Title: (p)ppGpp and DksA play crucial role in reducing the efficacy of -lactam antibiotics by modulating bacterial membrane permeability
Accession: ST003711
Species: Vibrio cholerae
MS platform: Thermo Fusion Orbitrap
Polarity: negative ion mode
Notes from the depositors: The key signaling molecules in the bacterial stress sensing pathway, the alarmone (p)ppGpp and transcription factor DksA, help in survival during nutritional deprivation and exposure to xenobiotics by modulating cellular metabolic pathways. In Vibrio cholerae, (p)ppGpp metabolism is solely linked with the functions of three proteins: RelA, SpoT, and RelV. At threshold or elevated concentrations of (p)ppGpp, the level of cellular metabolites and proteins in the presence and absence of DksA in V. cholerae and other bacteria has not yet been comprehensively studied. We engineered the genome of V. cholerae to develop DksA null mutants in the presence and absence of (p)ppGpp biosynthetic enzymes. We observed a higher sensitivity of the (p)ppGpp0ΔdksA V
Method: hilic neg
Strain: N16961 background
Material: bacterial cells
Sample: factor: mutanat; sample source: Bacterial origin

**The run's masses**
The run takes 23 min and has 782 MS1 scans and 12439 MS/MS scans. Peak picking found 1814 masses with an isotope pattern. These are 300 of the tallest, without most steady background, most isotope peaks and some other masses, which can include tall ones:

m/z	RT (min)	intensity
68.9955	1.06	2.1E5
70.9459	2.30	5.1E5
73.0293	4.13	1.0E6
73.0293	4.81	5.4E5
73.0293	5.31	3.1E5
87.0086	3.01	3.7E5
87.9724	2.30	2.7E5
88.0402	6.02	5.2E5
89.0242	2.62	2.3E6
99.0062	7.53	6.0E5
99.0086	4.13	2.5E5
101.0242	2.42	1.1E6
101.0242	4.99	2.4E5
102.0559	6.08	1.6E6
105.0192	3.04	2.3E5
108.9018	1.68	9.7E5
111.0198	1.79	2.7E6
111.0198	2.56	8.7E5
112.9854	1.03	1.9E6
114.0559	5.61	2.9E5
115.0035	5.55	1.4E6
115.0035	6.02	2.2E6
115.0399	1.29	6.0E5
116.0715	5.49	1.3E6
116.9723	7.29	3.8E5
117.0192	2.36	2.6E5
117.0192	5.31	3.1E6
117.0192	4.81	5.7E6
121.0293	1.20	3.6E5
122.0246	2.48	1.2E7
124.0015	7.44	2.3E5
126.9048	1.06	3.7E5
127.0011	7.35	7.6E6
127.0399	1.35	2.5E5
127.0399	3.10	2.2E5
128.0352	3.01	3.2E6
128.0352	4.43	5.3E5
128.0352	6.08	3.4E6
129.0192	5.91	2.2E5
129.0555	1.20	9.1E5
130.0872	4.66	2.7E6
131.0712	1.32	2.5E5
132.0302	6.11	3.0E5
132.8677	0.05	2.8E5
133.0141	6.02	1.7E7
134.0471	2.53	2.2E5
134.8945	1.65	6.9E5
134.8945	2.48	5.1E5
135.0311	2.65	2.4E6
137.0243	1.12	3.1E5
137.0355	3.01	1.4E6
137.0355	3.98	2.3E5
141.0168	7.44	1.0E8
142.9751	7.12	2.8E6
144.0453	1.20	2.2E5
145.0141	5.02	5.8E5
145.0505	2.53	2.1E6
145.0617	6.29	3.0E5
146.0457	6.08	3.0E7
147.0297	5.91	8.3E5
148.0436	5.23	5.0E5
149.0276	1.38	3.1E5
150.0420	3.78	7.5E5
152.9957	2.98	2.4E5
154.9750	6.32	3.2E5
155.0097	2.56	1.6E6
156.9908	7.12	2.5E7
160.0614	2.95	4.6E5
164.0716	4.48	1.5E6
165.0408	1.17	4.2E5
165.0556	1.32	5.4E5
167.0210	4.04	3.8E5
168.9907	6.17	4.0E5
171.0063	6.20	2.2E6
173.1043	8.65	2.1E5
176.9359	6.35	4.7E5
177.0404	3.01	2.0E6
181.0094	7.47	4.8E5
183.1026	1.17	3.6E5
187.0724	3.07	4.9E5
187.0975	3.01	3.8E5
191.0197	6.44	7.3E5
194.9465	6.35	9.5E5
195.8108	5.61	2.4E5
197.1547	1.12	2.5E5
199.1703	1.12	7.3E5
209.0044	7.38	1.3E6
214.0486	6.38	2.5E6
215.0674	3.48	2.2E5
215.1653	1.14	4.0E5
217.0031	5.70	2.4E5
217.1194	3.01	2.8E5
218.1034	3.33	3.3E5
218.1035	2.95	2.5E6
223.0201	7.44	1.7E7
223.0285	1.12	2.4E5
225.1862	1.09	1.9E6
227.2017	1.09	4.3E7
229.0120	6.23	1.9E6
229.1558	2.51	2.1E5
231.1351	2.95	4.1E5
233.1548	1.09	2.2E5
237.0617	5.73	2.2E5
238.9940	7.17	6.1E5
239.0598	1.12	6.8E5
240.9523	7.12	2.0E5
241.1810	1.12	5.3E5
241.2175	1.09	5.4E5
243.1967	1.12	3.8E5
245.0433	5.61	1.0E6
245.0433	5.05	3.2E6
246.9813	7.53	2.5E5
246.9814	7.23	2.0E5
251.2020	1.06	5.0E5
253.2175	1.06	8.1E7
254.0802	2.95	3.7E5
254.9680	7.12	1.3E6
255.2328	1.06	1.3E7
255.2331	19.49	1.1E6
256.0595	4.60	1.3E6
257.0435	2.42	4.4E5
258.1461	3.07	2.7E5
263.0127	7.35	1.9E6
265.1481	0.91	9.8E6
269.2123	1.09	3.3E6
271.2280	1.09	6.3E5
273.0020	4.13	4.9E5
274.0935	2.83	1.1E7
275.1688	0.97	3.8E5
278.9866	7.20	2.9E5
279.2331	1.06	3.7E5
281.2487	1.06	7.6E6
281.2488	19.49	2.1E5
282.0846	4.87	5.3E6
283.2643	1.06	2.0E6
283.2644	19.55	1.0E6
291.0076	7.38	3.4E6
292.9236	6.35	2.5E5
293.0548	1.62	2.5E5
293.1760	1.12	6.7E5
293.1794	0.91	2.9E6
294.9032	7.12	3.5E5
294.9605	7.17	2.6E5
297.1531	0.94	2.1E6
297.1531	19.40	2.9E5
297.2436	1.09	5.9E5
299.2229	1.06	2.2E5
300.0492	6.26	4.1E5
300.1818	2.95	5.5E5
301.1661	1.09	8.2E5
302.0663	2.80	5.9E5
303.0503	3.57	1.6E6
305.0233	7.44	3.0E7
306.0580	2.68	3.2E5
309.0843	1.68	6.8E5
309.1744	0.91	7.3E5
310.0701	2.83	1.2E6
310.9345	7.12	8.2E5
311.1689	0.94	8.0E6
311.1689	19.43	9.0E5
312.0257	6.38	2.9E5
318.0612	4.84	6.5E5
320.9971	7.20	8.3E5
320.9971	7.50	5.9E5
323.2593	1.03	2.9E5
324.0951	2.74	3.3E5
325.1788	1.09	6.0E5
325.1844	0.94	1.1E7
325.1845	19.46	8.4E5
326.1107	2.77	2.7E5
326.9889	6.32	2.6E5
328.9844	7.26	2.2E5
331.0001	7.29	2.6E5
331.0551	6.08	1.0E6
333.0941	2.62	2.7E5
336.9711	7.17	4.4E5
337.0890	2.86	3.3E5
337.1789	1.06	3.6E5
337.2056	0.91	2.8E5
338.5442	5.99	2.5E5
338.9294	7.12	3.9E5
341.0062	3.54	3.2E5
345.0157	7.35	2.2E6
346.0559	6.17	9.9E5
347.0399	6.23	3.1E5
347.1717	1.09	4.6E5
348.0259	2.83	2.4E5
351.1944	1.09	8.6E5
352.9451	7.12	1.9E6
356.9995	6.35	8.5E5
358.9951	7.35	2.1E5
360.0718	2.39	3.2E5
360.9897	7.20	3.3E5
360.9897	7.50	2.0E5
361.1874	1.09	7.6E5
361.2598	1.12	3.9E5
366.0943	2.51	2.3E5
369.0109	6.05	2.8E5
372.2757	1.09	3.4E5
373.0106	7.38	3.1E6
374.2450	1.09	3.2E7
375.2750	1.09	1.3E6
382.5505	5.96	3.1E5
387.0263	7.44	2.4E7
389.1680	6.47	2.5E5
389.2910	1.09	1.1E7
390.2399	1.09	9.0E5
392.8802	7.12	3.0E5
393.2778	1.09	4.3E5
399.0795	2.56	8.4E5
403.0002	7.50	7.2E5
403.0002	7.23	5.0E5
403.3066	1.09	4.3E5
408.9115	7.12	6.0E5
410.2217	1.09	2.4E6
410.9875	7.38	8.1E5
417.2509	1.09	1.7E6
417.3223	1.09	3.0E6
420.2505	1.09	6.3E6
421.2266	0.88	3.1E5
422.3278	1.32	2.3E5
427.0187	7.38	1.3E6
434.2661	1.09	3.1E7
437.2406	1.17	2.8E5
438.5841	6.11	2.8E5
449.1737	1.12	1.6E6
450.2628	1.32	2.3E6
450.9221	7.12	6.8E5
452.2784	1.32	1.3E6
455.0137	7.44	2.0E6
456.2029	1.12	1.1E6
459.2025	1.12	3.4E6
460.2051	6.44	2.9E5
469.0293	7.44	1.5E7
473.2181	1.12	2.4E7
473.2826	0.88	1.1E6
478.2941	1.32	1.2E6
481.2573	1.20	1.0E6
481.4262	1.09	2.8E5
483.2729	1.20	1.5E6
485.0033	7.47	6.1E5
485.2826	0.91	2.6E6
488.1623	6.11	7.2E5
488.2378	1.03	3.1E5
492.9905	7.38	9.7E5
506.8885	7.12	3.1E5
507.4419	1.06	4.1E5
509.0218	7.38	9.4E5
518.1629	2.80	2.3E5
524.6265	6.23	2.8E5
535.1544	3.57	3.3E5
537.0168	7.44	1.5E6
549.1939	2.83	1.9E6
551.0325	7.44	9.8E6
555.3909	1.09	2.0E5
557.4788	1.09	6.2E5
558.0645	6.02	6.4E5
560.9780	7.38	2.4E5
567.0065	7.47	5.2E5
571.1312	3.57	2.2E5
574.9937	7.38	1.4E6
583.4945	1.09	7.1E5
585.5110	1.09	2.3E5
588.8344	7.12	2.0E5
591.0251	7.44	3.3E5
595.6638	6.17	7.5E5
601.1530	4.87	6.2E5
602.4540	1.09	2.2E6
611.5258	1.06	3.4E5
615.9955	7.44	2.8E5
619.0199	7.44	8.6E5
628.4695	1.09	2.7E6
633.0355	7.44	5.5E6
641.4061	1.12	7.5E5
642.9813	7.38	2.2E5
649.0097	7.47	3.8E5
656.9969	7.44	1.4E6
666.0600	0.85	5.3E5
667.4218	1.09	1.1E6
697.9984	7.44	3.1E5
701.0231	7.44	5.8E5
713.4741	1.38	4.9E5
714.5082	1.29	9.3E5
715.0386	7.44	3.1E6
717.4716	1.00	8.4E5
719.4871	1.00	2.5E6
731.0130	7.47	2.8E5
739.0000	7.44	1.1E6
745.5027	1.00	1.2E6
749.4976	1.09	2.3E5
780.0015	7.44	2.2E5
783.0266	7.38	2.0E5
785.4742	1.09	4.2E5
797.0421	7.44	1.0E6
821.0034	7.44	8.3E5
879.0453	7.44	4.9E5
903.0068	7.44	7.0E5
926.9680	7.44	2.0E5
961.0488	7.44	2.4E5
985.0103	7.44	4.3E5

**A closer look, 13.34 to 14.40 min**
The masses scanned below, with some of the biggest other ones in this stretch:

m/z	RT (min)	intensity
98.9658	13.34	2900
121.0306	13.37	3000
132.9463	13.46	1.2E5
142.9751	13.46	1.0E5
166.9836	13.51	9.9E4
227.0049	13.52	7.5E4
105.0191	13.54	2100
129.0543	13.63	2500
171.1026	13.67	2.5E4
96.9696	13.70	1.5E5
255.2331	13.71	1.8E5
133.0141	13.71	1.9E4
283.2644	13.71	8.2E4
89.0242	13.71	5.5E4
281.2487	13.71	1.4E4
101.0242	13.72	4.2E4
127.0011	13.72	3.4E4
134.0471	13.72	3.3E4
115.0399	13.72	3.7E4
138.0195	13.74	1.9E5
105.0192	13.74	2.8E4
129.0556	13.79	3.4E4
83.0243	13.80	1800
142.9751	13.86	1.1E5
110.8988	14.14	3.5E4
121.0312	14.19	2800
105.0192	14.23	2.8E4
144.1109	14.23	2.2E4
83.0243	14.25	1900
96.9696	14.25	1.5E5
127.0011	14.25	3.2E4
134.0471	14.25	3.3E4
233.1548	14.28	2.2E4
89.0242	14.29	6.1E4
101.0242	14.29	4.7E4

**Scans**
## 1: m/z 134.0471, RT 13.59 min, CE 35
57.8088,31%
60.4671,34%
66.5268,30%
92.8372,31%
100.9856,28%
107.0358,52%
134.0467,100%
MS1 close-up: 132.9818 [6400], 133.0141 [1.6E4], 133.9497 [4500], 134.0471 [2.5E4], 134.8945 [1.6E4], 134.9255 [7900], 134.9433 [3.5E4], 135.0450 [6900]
Precursor loses HCN to 107.0358. The ion is C5H4N5-. A better scan would help confirm this. Much of the strong signal is not assigned to this ion.

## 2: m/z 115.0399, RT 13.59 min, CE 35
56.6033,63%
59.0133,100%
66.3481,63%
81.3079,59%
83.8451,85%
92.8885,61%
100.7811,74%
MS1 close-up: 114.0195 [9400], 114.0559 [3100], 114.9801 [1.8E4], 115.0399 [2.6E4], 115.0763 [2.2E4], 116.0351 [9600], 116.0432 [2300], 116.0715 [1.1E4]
The ion is C5H7O3-. A better scan would help confirm this. Much of the strong signal is not assigned to this ion. The spectrum may be mixed.

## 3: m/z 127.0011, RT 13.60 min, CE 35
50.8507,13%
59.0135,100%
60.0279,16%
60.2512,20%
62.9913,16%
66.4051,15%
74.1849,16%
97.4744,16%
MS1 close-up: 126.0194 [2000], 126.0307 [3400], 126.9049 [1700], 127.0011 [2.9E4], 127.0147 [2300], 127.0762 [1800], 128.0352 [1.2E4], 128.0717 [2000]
The ion is C3H4NaO4-. Another ion of the same compound would help confirm this. Much of the strong signal is not assigned to this ion.

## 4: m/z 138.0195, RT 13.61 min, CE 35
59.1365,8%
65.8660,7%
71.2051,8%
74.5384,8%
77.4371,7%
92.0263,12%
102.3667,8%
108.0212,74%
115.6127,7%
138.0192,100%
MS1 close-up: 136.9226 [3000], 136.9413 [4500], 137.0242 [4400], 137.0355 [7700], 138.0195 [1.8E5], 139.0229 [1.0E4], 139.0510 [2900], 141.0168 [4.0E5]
Likely formula C6H5NO3 ([M-H]-, ion C6H4NO3-).

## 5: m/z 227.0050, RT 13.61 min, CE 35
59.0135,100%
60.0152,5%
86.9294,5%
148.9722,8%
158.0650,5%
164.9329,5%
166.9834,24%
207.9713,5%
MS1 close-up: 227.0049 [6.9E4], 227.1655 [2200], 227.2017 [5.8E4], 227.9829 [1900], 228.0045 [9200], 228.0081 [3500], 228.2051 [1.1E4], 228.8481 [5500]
Precursor loses C2H4O2 to 166.9834. Ranked ion formulas (unconfirmed): C6H11O5S2-, score 0.22. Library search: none.

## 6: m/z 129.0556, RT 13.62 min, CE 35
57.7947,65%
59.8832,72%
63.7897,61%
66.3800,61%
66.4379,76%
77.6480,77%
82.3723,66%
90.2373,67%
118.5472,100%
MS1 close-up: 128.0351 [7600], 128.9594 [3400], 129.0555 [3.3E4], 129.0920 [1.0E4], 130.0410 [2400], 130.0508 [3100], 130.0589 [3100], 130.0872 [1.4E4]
The ion is C6H9O3-. A better scan would help confirm this. Much of the strong signal is not assigned to this ion.

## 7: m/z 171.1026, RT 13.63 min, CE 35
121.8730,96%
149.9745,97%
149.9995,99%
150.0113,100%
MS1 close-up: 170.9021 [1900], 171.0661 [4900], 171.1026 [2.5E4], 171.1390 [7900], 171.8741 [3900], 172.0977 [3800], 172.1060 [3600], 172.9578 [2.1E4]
Tentative composition C9H15O3-. Much of the strong signal is not assigned to this ion.

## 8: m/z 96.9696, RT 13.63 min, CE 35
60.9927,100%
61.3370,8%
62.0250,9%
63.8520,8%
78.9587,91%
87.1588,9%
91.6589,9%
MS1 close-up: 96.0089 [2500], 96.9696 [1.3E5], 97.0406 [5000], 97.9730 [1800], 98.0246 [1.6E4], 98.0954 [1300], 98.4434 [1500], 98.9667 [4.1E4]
Precursor loses H2O to 78.9587, HCl to 60.9927. Likely formula CH3ClO3 ([M-H]-, ion CH2ClO3-). A better scan would help confirm this. (p = 0.77).
Candidates, with the chance of each:
- chloromethanetriol, OC(O)(O)Cl as [M-H]-, p=25%
- Carbonic acid, O=C(O)O as [M+Cl]-, p=8%
- none of these, p=67%

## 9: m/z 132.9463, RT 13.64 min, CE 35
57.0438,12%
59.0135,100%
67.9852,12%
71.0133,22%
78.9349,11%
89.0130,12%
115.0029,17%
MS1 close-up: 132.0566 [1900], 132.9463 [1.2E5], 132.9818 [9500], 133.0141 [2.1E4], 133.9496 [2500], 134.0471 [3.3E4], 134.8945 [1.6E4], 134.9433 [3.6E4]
Formula: undetermined. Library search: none.

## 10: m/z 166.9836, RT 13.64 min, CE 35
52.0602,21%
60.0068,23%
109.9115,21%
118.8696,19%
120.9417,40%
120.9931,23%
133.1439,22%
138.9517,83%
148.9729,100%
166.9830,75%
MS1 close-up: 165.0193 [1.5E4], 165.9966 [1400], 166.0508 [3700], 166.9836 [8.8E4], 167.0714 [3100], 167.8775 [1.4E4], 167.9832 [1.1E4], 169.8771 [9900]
Reads as inorganic or metal-containing ion. (p = 0.80)

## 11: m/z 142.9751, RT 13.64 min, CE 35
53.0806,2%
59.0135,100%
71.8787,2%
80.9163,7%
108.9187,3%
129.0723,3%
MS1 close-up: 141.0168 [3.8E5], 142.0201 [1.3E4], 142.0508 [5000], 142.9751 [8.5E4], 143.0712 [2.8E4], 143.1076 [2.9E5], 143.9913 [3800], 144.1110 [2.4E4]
Tentative composition C2H4ClO5-. Another ion of the same compound would help confirm this. (p = 0.80) The spectrum may be mixed.

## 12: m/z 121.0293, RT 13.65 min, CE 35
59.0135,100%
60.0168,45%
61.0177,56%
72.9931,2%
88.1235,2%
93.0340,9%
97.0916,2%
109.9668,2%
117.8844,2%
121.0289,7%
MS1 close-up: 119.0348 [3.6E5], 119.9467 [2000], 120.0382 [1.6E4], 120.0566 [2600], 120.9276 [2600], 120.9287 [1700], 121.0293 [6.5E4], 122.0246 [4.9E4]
Likely formula C7H6O2 ([M-H]-, ion C7H5O2-). Much of the strong signal is not assigned to this ion.

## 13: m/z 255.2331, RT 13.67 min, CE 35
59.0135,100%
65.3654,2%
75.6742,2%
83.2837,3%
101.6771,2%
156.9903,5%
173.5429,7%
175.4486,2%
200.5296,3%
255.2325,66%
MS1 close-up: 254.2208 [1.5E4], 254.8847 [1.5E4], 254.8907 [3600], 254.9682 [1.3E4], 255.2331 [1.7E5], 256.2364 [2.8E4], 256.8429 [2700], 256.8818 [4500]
Likely formula C16H32O2 ([M-H]-, ion C16H31O2-). (p = 0.94) Likely class: Fatty Acyls.

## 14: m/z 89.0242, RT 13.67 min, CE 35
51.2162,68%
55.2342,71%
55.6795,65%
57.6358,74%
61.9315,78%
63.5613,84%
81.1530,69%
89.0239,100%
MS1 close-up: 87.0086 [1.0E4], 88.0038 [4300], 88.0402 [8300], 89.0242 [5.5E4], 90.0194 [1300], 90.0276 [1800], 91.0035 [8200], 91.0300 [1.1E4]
Tentative composition C3H5O3-. A better scan would help confirm this. Much of the strong signal is not assigned to this ion.

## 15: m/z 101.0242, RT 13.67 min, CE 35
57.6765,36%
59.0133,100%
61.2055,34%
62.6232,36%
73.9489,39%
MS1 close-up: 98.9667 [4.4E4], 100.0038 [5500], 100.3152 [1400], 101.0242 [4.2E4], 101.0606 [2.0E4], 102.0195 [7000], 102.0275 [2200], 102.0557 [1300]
Precursor loses C2H2O to 59.0133. The ion is C4H5O3-. A better scan would help confirm this. Much of the strong signal is not assigned to this ion.

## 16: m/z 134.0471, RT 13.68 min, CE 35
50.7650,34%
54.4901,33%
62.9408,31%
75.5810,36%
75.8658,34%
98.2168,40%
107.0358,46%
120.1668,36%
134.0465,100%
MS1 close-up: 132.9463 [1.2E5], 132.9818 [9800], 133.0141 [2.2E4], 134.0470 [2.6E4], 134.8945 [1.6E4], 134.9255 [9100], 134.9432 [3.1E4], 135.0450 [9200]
Precursor loses HCN to 107.0358. Tentative composition C5H4N5-. A better scan would help confirm this. Much of the strong signal is not assigned to this ion.

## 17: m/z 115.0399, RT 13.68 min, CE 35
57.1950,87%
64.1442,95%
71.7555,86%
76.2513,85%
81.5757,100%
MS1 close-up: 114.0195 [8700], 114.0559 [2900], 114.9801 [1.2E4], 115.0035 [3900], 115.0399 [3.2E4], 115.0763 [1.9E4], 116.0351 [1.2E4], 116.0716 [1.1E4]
Tentative composition C5H7O3-. A better scan would help confirm this. Much of the strong signal is not assigned to this ion. The spectrum may be mixed.

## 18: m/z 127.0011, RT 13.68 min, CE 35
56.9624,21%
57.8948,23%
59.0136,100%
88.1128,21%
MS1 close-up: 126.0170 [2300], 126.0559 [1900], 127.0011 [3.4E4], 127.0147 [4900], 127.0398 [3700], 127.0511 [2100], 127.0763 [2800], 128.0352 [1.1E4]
Tentative composition C3H4NaO4-. Another ion of the same compound would help confirm this. (p = 0.85)

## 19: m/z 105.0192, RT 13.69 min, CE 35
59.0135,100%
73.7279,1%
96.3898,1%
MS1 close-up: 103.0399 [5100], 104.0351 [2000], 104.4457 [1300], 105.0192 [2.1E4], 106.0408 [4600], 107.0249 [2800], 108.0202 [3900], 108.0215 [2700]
Precursor loses CH2O2 to 59.0135. The ion is C3H5O4-. A better scan would help confirm this. (p = 0.98)

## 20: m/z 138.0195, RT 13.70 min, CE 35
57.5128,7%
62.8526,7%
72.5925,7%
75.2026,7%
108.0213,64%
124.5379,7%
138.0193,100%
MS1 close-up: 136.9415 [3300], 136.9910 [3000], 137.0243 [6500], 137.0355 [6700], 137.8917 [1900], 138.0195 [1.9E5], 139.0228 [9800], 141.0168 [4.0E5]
The ion is C6H4NO3-. A better scan would help confirm this.

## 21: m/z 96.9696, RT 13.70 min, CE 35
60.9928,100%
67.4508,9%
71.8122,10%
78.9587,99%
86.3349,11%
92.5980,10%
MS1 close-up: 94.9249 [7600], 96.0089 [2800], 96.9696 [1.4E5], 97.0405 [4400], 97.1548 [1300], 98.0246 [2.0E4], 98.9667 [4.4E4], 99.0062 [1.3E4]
Precursor loses H2O to 78.9587, HCl to 60.9928. Likely formula CH3ClO3 ([M-H]-, ion CH2ClO3-). A better scan would help confirm this. (p = 0.77).
Candidates, with the chance of each:
- chloromethanetriol, OC(O)(O)Cl as [M-H]-, p=25%
- Carbonic acid, O=C(O)O as [M+Cl]-, p=8%
- none of these, p=67%

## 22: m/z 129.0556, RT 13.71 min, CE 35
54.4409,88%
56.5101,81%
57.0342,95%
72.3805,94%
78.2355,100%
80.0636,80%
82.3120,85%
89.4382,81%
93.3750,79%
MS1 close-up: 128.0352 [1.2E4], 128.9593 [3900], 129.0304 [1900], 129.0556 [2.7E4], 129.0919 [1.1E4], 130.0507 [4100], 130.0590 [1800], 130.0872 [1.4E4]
Tentative composition C6H9O3-. A better scan would help confirm this. Much of the strong signal is not assigned to this ion.

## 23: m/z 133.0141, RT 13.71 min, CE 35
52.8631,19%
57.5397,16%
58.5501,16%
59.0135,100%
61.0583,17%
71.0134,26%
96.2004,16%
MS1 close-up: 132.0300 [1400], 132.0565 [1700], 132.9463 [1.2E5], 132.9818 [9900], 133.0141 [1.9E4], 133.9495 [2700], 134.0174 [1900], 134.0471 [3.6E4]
Precursor loses C2H2O3 to 59.0135. Tentative composition C4H5O5-. (p = 0.82) The spectrum may be mixed.

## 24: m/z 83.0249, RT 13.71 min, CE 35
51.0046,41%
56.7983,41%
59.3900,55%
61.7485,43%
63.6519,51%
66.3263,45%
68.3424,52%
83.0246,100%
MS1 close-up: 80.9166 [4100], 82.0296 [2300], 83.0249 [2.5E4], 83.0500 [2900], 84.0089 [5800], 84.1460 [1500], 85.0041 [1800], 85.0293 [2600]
Tentative composition C3H3N2O-. A better scan would help confirm this. Much of the strong signal is not assigned to this ion.

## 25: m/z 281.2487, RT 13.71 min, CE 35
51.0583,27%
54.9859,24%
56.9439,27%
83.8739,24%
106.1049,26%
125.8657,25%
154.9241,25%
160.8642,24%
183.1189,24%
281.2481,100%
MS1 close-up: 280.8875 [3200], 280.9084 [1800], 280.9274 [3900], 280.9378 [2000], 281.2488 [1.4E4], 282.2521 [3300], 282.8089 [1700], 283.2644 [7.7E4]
Tentative composition C18H33O2-. Much of the strong signal is not assigned to this ion.

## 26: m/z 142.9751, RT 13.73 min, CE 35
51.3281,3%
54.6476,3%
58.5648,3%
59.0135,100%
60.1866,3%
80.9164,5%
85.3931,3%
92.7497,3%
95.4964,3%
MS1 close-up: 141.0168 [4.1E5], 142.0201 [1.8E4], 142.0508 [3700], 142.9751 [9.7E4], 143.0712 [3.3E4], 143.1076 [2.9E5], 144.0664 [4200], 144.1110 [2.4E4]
Tentative composition C2H4ClO5-. Another ion of the same compound would help confirm this. (p = 0.82) The spectrum may be mixed.

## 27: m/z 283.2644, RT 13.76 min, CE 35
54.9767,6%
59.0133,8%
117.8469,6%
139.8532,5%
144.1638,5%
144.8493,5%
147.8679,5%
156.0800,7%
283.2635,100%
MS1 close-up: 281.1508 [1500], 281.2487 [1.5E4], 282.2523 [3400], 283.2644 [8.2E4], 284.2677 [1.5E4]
The ion is C18H35O2-.

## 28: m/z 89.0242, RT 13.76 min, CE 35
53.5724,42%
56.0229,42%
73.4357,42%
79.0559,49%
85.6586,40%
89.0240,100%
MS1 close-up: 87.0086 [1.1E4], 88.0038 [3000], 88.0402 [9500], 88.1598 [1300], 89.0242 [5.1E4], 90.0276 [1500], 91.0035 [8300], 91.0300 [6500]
Tentative composition C3H5O3-. A better scan would help confirm this. Much of the strong signal is not assigned to this ion.

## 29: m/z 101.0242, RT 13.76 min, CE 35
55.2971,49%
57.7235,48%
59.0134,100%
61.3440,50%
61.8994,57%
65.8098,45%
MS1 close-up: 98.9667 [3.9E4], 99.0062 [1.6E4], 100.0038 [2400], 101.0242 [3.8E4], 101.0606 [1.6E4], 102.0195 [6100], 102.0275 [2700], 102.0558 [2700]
Precursor loses C2H2O to 59.0134. The ion is C4H5O3-. A better scan would help confirm this. Much of the strong signal is not assigned to this ion.

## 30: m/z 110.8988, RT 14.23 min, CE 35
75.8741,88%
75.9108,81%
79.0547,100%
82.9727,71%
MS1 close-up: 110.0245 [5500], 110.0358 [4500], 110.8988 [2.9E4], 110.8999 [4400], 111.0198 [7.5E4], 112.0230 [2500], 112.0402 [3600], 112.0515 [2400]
Reads as inorganic or metal-containing ion. (p = 0.65) The spectrum may be mixed.

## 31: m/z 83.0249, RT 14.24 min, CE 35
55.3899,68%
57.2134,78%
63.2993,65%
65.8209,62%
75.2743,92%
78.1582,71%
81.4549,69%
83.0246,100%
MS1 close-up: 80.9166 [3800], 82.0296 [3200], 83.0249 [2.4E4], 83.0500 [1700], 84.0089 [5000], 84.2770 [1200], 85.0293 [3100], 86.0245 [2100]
Tentative composition C3H3N2O-. A better scan would help confirm this. Much of the strong signal is not assigned to this ion.

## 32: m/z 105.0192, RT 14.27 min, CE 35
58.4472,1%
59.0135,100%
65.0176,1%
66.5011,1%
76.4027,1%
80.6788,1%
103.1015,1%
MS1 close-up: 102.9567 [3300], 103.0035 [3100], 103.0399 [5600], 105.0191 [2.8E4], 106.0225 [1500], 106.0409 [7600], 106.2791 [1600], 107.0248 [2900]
Precursor loses CH2O2 to 59.0135. The ion is C3H5O4-. (p = 1.00)

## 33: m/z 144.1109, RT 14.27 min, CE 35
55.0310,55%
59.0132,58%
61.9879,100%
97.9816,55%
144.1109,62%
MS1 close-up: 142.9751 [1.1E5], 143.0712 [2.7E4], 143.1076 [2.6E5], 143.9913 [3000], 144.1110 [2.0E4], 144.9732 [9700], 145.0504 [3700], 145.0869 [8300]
Tentative composition C8H15O2-. The selected precursor is its M+1 isotope peak.

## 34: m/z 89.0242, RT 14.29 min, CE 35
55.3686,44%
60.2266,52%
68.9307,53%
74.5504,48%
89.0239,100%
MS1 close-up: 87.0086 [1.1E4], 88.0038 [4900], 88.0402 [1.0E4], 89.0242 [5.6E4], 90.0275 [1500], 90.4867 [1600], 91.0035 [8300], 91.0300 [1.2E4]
The ion is C3H5O3-. A better scan would help confirm this. Much of the strong signal is not assigned to this ion.

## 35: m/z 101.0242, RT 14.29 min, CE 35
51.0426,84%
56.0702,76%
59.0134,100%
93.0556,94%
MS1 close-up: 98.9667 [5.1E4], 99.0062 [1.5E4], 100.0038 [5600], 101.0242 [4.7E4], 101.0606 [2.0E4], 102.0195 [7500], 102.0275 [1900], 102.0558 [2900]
Precursor loses C2H2O to 59.0134. The ion is C4H5O3-. Much of the strong signal is not assigned to this ion.

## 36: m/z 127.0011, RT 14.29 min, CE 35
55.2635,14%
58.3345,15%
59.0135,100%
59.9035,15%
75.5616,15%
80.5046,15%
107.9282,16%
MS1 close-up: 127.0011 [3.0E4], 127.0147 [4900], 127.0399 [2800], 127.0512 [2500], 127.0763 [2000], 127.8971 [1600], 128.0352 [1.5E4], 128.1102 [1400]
Likely formula C3H6O4 ([M+Na-2H]-, ion C3H4NaO4-). Another ion of the same compound would help confirm this. (p = 0.88)

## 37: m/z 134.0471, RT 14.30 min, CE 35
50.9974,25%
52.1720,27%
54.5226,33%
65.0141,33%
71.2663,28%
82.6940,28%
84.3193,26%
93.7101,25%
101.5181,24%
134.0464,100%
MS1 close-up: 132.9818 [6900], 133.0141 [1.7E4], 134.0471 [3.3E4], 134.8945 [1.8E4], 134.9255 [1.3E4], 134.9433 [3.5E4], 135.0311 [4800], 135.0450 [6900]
The ion is C5H4N5-. A better scan would help confirm this. Much of the strong signal is not assigned to this ion.

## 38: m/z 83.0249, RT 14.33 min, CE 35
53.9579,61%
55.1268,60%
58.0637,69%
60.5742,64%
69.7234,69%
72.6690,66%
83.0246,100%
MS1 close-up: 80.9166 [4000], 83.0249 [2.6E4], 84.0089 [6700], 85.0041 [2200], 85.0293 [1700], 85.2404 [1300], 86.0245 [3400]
Tentative composition C3H3N2O-. A better scan would help confirm this. Much of the strong signal is not assigned to this ion.

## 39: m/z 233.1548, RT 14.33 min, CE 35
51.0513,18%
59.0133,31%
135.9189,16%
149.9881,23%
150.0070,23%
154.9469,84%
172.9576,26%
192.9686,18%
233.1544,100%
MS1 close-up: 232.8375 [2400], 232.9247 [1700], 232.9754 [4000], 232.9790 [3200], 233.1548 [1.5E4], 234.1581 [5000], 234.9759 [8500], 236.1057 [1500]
Tentative composition C15H21O2-. A better scan would help confirm this. Much of the strong signal is not assigned to this ion.

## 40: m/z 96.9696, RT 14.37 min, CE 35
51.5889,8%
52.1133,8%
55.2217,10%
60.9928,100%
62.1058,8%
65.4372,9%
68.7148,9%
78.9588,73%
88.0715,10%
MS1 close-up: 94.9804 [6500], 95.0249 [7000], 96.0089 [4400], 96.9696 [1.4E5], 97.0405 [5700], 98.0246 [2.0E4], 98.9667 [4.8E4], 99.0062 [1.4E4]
Precursor loses H2O to 78.9588, HCl to 60.9928. Likely formula CH3ClO3 ([M-H]-, ion CH2ClO3-). (p = 0.70).
Candidates, with the chance of each:
- chloromethanetriol, OC(O)(O)Cl as [M-H]-, p=26%
- Carbonic acid, O=C(O)O as [M+Cl]-, p=6%
- none of these, p=68%

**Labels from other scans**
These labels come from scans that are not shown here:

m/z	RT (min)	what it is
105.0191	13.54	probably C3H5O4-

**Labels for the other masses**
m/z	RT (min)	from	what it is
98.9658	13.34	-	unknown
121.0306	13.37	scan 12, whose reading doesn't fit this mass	unknown
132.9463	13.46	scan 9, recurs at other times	unknown (perhaps background, or a peak's tail)
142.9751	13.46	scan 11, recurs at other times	tentatively C2H4ClO5- (the spectrum may be mixed) (perhaps background, or a peak's tail)
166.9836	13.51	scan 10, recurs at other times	probably an inorganic or metal-containing ion (perhaps background, or a peak's tail)
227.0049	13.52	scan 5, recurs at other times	unknown (perhaps background, or a peak's tail)
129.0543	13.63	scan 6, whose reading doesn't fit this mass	unknown
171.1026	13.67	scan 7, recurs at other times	tentatively C9H15O3- (the spectrum may be mixed) (perhaps background, or a peak's tail)
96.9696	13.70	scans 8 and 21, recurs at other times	probably CH3ClO3 [M-H]- (perhaps background, or a peak's tail)
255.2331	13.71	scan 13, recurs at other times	probably C16H32O2 [M-H]- (perhaps background, or a peak's tail)
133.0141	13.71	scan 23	tentatively C4H5O5- (the spectrum may be mixed)
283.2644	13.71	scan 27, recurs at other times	probably C18H35O2- (perhaps background, or a peak's tail)
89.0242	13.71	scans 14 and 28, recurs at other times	tentatively C3H5O3- (the spectrum may be mixed) (perhaps background, or a peak's tail)
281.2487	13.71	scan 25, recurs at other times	tentatively C18H33O2- (the spectrum may be mixed) (perhaps background, or a peak's tail)
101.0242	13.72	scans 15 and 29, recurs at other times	probably C4H5O3- (the spectrum may be mixed) (perhaps background, or a peak's tail)
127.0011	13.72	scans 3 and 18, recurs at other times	probably C3H4NaO4- (the spectrum may be mixed) (perhaps background, or a peak's tail)
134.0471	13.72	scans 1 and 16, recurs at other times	probably C5H4N5- (the spectrum may be mixed) (perhaps background, or a peak's tail)
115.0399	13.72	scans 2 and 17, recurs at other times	probably C5H7O3- (the spectrum may be mixed) (perhaps background, or a peak's tail)
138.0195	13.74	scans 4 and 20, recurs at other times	probably C6H5NO3 [M-H]- (perhaps background, or a peak's tail)
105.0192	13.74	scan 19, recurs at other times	probably C3H5O4- (perhaps background, or a peak's tail)
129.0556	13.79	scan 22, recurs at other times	tentatively C6H9O3- (the spectrum may be mixed) (perhaps background, or a peak's tail)
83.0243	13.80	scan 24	tentatively C3H3N2O- (the spectrum may be mixed)
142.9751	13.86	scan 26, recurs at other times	tentatively C2H4ClO5- (the spectrum may be mixed) (perhaps background, or a peak's tail)
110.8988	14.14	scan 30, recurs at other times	probably an inorganic or metal-containing ion (perhaps background, or a peak's tail)
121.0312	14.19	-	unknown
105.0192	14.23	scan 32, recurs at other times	C3H5O4- (perhaps background, or a peak's tail)
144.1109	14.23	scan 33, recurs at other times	perhaps an isotope peak of C8H15O2- (perhaps background, or a peak's tail)
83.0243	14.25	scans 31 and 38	tentatively C3H3N2O- (the spectrum may be mixed)
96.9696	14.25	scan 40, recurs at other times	probably CH3ClO3 [M-H]- (perhaps background, or a peak's tail)
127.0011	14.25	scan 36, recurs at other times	probably C3H6O4 [M+Na-2H]- (perhaps background, or a peak's tail)
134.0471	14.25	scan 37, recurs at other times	probably C5H4N5- (the spectrum may be mixed) (perhaps background, or a peak's tail)
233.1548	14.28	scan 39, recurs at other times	tentatively C15H21O2- (the spectrum may be mixed) (perhaps background, or a peak's tail)
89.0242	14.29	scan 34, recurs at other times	probably C3H5O3- (the spectrum may be mixed) (perhaps background, or a peak's tail)
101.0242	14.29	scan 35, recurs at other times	probably C4H5O3- (the spectrum may be mixed) (perhaps background, or a peak's tail)